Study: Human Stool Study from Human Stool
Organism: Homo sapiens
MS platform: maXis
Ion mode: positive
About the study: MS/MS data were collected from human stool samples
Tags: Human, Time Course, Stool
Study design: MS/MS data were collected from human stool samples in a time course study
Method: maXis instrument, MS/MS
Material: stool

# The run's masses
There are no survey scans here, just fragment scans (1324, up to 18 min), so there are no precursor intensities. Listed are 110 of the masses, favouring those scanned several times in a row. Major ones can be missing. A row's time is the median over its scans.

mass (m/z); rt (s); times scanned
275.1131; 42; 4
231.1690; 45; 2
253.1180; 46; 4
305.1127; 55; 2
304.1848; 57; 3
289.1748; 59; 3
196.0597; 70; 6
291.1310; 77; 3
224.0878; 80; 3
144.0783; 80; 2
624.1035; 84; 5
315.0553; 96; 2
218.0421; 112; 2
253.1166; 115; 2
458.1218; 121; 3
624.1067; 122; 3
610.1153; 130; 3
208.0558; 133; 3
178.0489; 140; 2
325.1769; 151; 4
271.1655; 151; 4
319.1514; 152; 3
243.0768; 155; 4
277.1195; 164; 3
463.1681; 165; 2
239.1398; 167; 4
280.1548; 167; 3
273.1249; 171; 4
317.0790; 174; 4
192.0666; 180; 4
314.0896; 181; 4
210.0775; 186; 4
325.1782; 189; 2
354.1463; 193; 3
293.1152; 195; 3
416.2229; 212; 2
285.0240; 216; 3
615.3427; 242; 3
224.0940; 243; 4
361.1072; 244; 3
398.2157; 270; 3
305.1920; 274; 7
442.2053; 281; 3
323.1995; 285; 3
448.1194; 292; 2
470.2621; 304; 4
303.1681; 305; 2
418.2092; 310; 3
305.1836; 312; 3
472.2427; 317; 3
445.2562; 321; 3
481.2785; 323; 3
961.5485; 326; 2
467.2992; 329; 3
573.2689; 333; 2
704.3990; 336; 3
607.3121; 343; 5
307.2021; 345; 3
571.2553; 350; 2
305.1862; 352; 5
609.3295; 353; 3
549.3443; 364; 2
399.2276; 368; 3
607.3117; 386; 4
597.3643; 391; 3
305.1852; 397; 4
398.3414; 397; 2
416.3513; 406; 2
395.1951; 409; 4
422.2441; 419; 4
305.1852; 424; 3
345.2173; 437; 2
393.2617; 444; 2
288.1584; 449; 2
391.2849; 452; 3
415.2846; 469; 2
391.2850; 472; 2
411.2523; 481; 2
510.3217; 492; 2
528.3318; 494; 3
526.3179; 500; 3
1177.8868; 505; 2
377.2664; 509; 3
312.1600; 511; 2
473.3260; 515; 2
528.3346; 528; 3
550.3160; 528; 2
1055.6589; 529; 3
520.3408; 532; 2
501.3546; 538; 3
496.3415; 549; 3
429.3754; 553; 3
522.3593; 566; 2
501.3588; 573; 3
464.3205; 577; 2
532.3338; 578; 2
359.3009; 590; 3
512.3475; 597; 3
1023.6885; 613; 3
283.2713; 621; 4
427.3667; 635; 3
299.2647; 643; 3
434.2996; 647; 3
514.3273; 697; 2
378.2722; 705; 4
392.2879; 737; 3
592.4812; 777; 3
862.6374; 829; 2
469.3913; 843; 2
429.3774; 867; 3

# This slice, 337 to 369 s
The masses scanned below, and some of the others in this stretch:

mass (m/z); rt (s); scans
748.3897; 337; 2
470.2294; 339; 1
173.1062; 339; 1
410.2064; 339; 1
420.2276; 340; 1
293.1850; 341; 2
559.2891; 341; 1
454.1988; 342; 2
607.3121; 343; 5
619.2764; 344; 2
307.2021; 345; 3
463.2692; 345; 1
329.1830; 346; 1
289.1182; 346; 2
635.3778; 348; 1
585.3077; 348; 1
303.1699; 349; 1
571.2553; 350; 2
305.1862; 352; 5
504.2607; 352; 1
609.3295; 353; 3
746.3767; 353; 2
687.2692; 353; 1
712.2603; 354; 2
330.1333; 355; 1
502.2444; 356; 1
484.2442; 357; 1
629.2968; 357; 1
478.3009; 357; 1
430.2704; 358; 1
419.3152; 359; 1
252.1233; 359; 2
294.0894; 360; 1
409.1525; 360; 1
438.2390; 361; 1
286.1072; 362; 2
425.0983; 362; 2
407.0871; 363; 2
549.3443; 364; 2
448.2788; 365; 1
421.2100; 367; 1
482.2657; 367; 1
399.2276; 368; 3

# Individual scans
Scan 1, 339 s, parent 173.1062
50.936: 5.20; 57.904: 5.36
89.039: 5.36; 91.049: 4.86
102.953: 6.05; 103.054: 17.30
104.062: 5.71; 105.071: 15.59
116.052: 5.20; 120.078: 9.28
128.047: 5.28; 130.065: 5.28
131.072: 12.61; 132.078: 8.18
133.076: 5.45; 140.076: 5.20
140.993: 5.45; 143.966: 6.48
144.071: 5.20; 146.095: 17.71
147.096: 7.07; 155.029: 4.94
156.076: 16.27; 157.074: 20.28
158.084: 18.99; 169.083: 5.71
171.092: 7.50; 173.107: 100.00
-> Ion formula C11H13N2+; adduct and structure open.

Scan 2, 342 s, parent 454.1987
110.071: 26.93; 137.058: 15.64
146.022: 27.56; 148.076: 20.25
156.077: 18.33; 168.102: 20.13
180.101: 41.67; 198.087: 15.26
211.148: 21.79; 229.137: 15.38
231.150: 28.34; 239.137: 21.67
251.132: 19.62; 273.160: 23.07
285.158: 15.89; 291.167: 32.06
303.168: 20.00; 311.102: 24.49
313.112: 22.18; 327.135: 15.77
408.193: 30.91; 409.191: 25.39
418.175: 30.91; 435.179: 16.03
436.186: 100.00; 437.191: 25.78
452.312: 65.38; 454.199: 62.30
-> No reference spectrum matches. No confident formula. Precursor loses H2O to 436.186, 2 H2O to 418.175, CH2O2 to 408.193.

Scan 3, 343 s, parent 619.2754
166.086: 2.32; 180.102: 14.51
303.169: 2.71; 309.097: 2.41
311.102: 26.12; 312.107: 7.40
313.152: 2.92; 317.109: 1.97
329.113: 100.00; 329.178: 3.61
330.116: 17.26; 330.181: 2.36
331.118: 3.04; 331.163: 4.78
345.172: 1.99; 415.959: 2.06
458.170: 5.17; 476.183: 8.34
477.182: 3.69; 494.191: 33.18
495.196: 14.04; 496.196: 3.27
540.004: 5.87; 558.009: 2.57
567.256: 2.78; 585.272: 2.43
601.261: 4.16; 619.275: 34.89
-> Likely formula C33H38N4O8 ([M+H]+, ion C33H39N4O8+). Class: Tetrapyrroles and derivatives.
Peak formulas, by exact mass:
619.275: precursor
601.261: C33H37N4O7+
329.113: C17H17N2O5+
311.102: C17H15N2O4+
180.102: C10H14NO2+

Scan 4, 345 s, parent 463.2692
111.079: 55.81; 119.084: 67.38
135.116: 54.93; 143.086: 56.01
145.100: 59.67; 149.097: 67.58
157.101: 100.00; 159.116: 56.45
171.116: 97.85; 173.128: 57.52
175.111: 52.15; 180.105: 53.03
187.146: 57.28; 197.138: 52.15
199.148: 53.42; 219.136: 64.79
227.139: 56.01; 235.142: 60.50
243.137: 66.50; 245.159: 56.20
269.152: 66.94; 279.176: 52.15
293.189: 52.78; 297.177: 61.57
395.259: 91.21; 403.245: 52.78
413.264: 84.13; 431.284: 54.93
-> Tentative composition C26H39O7+.
Peak formulas, by exact mass:
403.245: C24H35O5+
269.152: C18H21O2+
243.137: C16H19O2+
219.136: C14H19O2+
199.148: C15H19+
175.111: C12H15O+
171.116: C13H15+
159.116: C12H15+
157.101: C12H13+
149.097: C10H13O+
145.100: C11H13+
143.086: C11H11+
135.116: C10H15+
119.084: C9H11+
111.079: C7H11O+

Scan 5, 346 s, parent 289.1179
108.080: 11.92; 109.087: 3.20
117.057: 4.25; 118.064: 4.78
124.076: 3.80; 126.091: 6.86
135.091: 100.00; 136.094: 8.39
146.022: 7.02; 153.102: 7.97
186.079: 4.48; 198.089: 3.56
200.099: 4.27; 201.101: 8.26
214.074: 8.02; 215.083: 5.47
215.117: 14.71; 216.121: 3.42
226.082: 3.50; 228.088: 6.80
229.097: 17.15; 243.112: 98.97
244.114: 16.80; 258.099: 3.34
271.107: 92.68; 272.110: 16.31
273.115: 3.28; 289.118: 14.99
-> Likely formula C15H16N2O4 ([M+H]+, ion C15H17N2O4+). Class: Organooxygen compounds.
Peak formulas, by exact mass:
289.118: precursor
271.107: C15H15N2O3+
243.112: C14H15N2O2+
229.097: C13H13N2O2+
215.117: C13H15N2O+
215.083: C12H11N2O2+
201.101: C12H13N2O+
153.102: C8H13N2O+
135.091: C8H11N2+
126.091: C7H12NO+
118.064: C8H8N+
108.080: C7H10N+

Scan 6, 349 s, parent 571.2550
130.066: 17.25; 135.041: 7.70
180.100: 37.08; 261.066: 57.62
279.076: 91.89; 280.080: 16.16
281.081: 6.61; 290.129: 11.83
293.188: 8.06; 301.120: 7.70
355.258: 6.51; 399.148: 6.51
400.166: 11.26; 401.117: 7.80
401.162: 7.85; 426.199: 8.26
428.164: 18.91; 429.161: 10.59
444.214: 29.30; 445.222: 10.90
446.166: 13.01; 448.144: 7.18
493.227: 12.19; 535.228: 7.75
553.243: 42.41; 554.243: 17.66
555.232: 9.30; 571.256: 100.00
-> Likely formula C32H34N4O6 ([M+H]+, ion C32H35N4O6+).
Peak formulas, by exact mass:
571.256: precursor
553.243: C32H33N4O5+
535.228: C32H31N4O4+
493.227: C30H29N4O3+
446.166: C25H24N3O5+
445.222: C26H29N4O3+
429.161: C29H21N2O2+
428.164: C30H22NO2+
401.162: C23H21N4O3+
399.148: C23H19N4O3+
290.129: C18H16N3O+
279.076: C16H11N2O3+
261.066: C16H9N2O2+
135.041: C3H7N2O4+

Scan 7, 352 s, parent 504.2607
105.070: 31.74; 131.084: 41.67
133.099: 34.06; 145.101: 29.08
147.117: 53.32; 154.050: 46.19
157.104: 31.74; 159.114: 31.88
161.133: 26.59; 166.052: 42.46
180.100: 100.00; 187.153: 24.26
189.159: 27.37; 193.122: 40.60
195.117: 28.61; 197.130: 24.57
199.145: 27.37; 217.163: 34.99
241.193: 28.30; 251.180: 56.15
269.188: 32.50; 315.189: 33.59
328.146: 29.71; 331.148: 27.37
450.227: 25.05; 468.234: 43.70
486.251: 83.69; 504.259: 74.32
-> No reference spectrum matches. Formula candidates: C22H43NNaO8S+ 0.30. Precursor loses H2O to 486.251, 3 H2O to 450.227. Fragments with one fitting formula: 161.133 C12H17+, 147.117 C11H15+, 145.101 C11H13+, 105.070 C8H9+.

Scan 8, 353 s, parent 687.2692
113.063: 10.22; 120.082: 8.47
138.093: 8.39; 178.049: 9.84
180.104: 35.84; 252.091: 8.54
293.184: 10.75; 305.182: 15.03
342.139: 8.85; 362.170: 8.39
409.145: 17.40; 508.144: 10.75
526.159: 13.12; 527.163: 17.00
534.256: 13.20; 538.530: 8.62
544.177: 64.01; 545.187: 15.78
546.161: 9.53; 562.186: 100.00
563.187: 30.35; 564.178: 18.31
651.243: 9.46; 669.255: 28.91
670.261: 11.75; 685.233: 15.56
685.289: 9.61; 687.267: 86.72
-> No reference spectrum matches. No confident formula. Precursor loses H2O to 669.255.

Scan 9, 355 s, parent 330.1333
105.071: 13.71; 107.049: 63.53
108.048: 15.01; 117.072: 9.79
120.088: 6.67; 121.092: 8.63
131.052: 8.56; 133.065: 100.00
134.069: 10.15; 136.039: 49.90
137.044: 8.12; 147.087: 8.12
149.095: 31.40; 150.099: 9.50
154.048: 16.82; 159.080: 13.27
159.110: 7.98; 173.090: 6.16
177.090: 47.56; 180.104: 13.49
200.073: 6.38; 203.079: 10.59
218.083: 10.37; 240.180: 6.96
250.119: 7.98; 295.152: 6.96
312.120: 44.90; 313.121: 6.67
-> Likely formula C18H19NO5 ([M+H]+, ion C18H20NO5+).
Peak formulas, by exact mass:
312.120: C18H18NO4+
177.090: C11H13O2+
159.080: C11H11O+
149.095: C10H13O+
136.039: C7H6NO2+
133.065: C9H9O+
107.049: C7H7O+
105.071: C8H9+

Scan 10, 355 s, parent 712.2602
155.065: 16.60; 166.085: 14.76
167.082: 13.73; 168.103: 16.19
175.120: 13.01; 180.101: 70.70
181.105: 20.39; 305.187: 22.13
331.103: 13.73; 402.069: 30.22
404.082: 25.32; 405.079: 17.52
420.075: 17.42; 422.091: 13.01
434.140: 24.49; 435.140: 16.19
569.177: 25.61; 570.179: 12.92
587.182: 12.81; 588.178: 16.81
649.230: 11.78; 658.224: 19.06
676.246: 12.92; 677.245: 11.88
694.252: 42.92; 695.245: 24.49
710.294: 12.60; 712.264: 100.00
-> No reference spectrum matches. No confident formula. Precursor loses H2O to 694.252, 3 H2O to 658.224.

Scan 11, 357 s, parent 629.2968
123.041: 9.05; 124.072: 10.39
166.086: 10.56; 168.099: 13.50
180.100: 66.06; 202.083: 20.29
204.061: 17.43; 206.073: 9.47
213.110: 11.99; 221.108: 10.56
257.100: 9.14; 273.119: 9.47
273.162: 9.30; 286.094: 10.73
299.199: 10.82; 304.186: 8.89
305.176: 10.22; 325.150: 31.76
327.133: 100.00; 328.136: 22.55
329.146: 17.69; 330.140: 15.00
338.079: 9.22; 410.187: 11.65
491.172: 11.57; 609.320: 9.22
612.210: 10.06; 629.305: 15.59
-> Likely formula C33H42N4O7 ([M+Na]+, ion C33H42N4NaO7+). Another ion of the same compound would help confirm this.
Peak formulas, by exact mass:
221.108: C15H13N2+
206.073: C4H13N3NaO5+
168.099: C7H15NNaO2+
166.086: C9H12NO2+

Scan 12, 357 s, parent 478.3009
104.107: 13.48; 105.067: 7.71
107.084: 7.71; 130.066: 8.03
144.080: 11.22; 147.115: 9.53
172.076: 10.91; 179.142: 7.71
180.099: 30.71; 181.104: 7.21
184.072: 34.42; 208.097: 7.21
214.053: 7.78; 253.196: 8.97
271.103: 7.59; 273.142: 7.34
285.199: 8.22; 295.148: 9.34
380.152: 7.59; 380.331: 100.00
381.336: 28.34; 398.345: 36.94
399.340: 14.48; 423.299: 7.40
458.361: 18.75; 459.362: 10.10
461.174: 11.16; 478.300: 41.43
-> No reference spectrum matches. No confident formula. Precursor loses SO3 to 398.345. Fragments with one fitting formula: 104.107 C5H14NO+.

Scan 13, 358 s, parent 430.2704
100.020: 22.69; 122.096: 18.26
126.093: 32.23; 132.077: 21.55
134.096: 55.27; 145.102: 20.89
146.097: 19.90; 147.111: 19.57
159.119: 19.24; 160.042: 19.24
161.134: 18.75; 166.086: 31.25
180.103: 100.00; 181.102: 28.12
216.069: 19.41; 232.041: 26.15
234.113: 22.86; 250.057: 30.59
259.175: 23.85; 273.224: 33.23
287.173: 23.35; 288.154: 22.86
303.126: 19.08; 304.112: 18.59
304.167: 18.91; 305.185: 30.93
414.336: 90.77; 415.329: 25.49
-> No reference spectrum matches. No confident formula. Fragments with one fitting formula: 147.111 C6H15N2O2+, 146.097 C10H12N+, 134.096 C9H12N+, 126.093 C7H12NO+, 122.096 C8H12N+.

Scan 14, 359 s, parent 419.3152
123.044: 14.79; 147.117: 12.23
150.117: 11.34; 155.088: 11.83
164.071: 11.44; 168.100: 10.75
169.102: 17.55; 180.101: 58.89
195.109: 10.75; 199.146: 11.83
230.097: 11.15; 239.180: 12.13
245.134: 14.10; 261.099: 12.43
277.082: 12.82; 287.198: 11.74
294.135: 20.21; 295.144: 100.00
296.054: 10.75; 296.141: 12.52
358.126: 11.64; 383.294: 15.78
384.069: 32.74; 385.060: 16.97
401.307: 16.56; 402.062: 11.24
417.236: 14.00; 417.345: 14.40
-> Tentative composition C26H43O4+. Much of the strong signal is not assigned to this ion.

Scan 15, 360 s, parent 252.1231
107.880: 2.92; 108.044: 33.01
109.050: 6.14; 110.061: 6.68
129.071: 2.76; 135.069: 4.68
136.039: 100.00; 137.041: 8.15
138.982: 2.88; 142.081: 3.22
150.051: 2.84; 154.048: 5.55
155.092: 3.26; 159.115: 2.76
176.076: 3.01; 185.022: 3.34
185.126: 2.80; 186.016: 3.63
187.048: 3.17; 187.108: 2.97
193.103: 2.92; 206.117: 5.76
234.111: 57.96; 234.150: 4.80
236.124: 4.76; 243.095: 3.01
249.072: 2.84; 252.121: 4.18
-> Likely formula C13H17NO4 ([M+H]+, ion C13H18NO4+). Class: Benzene and substituted derivatives.
Peak formulas, by exact mass:
252.121: precursor
234.111: C13H16NO3+
206.117: C12H16NO2+
154.048: C7H8NO3+
136.039: C7H6NO2+
110.061: C6H8NO+
108.044: C6H6NO+
Structure candidates for C13H17NO4 [M+H]+, most likely first:
2-hydroxy-5-(3-methylpentanoylamino)benzoic acid, CCC(C)CC(=O)Nc1ccc(O)c(C(=O)O)c1 (0.18)
5-(hexanoylamino)-2-hydroxybenzoic acid, CCCCCC(=O)Nc1ccc(O)c(C(=O)O)c1 (0.14)
not listed (0.68)

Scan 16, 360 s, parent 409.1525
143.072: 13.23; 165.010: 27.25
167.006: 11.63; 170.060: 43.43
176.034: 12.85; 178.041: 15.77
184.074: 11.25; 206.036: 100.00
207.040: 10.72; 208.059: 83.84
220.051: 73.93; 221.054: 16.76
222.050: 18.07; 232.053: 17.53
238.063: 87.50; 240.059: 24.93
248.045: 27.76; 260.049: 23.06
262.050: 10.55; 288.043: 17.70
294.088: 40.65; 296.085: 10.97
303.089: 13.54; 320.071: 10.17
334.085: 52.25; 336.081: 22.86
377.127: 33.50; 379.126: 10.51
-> amlodipine, CCOC(=O)C1=C(COCCN)NC(C)=C(C(=O)OC)C1c1ccccc1Cl; C20H25ClN2O5, [M+H]+. No standard was run.
Peak formulas, by exact mass:
377.127: C19H22ClN2O4+
334.085: C17H17ClNO4+ (*C1=C(C(=O)OCC)C(c2ccccc2Cl)C(C(=O)OC)=C(C)N1)
303.089: C16H16ClN2O2+
296.085: C18H15ClNO+
294.088: C15H17ClNO3+
260.049: C14H11ClNO2+
248.045: C13H11ClNO2+
238.063: C12H13ClNO2+
232.053: C13H11ClNO+
220.051: C12H11ClNO+
208.059: C10H10NO4+
206.036: C11H9ClNO+
178.041: C10H9ClN+
176.034: C9H6NO3+
170.060: C11H8NO+
165.010: C9H6ClO+
Structure candidates for C20H25ClN2O5 [M+H]+, most likely first:
amlodipine, CCOC(=O)C1=C(COCCN)NC(C)=C(C(=O)OC)C1c1ccccc1Cl (0.97)
not listed (0.03)

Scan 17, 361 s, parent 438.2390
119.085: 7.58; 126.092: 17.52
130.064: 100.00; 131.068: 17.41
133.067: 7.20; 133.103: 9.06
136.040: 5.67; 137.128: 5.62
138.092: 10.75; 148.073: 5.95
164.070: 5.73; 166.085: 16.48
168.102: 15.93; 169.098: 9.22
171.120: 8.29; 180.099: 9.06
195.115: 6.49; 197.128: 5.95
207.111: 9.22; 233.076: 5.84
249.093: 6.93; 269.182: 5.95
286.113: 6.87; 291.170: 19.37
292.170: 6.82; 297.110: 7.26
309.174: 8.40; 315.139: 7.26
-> Ion formula C25H32N3O4+; adduct and structure open. A better scan would help confirm this.
Peak formulas, by exact mass:
315.139: C22H19O2+
297.110: C18H17O4+
292.170: C20H22NO+
291.170: C16H23N2O3+
207.111: C11H15N2O2+
197.128: C10H17N2O2+
195.115: C15H15+
180.099: C5H14N3O4+
169.098: C8H13N2O2+
168.102: C9H14NO2+
166.085: C9H12NO2+
164.070: C9H10NO2+
138.092: C8H12NO+
136.040: C7H6NO2+
130.064: C9H8N+
126.092: C7H12NO+
119.085: C9H11+

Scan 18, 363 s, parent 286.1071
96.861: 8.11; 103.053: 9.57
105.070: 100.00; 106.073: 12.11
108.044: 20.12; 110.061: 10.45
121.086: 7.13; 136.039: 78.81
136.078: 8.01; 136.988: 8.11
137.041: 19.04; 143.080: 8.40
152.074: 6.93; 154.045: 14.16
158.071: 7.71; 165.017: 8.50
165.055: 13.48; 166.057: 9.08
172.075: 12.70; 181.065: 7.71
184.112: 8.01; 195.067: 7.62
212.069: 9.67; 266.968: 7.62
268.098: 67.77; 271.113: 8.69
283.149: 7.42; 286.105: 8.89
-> Likely formula C16H15NO4 ([M+H]+, ion C16H16NO4+).
Peak formulas, by exact mass:
286.105: precursor
268.098: C16H14NO3+
212.069: C13H10NO2+
184.112: C13H14N+
181.065: C13H9O+
172.075: C11H10NO+
165.055: C9H9O3+
165.017: C8H5O4+
136.039: C7H6NO2+
110.061: C6H8NO+
108.044: C6H6NO+
105.070: C8H9+
103.053: C8H7+

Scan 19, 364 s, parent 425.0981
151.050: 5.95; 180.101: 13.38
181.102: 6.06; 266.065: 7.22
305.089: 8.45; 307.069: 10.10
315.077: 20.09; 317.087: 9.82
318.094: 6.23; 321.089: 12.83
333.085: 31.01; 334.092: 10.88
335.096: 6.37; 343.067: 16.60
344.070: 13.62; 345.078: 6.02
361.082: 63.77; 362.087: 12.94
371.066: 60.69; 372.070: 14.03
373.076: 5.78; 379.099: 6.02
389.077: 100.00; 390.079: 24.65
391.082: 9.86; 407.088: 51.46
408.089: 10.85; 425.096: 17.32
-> Likely formula C21H16N2O8 ([M+H]+, ion C21H17N2O8+). Class: Benzene and substituted derivatives.
Peak formulas, by exact mass:
425.096: precursor
407.088: C21H15N2O7+
389.077: C21H13N2O6+
371.066: C21H11N2O5+
361.082: C20H13N2O5+
333.085: C19H13N2O4+
321.089: C18H13N2O4+
315.077: C19H11N2O3+
307.069: C17H11N2O4+
305.089: C18H13N2O3+
266.065: C12H12NO6+
151.050: C7H7N2O2+

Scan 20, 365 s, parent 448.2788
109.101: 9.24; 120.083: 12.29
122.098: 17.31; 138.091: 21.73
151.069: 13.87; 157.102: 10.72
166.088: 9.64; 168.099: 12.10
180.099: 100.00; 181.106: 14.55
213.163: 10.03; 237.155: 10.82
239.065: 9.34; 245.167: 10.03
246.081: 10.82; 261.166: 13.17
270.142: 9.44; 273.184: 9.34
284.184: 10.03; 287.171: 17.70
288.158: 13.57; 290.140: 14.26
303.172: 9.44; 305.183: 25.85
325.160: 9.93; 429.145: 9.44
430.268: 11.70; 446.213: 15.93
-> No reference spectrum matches. No confident formula. Precursor loses H2O to 430.268. Fragments with one fitting formula: 157.102 C12H13+, 109.101 C8H13+.

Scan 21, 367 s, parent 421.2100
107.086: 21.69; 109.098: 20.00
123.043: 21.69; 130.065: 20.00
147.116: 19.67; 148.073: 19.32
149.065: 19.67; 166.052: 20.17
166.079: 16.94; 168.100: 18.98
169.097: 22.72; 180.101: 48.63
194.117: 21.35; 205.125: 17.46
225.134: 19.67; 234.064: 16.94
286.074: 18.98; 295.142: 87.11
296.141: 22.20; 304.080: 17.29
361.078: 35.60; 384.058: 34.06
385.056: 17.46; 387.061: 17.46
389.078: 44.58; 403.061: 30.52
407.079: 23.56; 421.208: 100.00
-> Likely formula C23H30N2O4 ([M+Na]+, ion C23H30N2NaO4+). Another ion of the same compound would help confirm this.
Peak formulas, by exact mass:
421.208: precursor
194.117: C11H16NO2+
180.101: C10H14NO2+
148.073: C7H11NNaO+
147.116: C11H15+
130.065: C9H8N+
123.043: C7H7O2+
107.086: C8H11+

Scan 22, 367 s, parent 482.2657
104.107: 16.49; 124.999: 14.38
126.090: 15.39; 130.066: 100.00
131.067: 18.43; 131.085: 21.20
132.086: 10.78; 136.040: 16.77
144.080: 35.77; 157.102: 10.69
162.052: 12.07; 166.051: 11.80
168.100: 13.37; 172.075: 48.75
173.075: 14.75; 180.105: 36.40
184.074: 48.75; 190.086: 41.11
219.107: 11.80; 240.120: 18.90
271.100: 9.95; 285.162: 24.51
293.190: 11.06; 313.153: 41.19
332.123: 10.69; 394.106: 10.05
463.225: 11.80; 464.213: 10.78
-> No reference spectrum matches. No confident formula. Fragments with one fitting formula: 157.102 C12H13+, 131.085 C10H11+, 130.066 C9H8N+, 104.107 C5H14NO+. Commonly read as 130.066 (indole methylene), 104.107 (choline), though other structures fit.

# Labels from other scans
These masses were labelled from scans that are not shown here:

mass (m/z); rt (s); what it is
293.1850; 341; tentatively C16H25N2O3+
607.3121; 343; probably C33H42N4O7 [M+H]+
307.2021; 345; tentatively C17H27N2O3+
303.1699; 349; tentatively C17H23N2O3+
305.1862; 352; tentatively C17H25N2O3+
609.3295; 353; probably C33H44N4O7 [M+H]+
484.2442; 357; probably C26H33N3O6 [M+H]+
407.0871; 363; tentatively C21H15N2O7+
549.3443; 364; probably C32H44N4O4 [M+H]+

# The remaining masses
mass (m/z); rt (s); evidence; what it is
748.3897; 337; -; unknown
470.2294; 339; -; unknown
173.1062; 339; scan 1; probably C11H13N2+
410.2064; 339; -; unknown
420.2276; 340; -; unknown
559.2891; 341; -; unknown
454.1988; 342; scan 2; unknown
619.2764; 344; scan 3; probably C33H38N4O8 [M+H]+
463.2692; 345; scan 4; tentatively C26H39O7+
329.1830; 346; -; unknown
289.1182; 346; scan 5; probably C15H16N2O4 [M+H]+
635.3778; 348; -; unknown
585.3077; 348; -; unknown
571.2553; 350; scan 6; probably C32H34N4O6 [M+H]+
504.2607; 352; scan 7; unknown
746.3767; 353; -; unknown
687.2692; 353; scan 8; unknown
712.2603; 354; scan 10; unknown
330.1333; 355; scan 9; probably C18H19NO5 [M+H]+
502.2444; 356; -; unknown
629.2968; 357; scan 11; probably C33H42N4O7 [M+Na]+
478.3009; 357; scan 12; unknown
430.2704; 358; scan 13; unknown
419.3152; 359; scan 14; tentatively C26H43O4+ (the spectrum may be mixed)
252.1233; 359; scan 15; probably C13H17NO4 [M+H]+
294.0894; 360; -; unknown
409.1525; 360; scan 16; amlodipine, C20H25ClN2O5 [M+H]+
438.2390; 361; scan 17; probably C25H32N3O4+
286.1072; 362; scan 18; probably C16H15NO4 [M+H]+
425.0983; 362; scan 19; probably C21H16N2O8 [M+H]+
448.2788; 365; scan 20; unknown
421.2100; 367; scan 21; probably C23H30N2O4 [M+Na]+
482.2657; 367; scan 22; unknown
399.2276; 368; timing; probably [M+H]+ of the molecule that gives 421.2100 (C23H30N2O4)

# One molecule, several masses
- At 367 s, 2 masses probably come from one molecule, C23H30N2O4: 421.2100 [M+Na]+ and 399.2276 [M+H]+.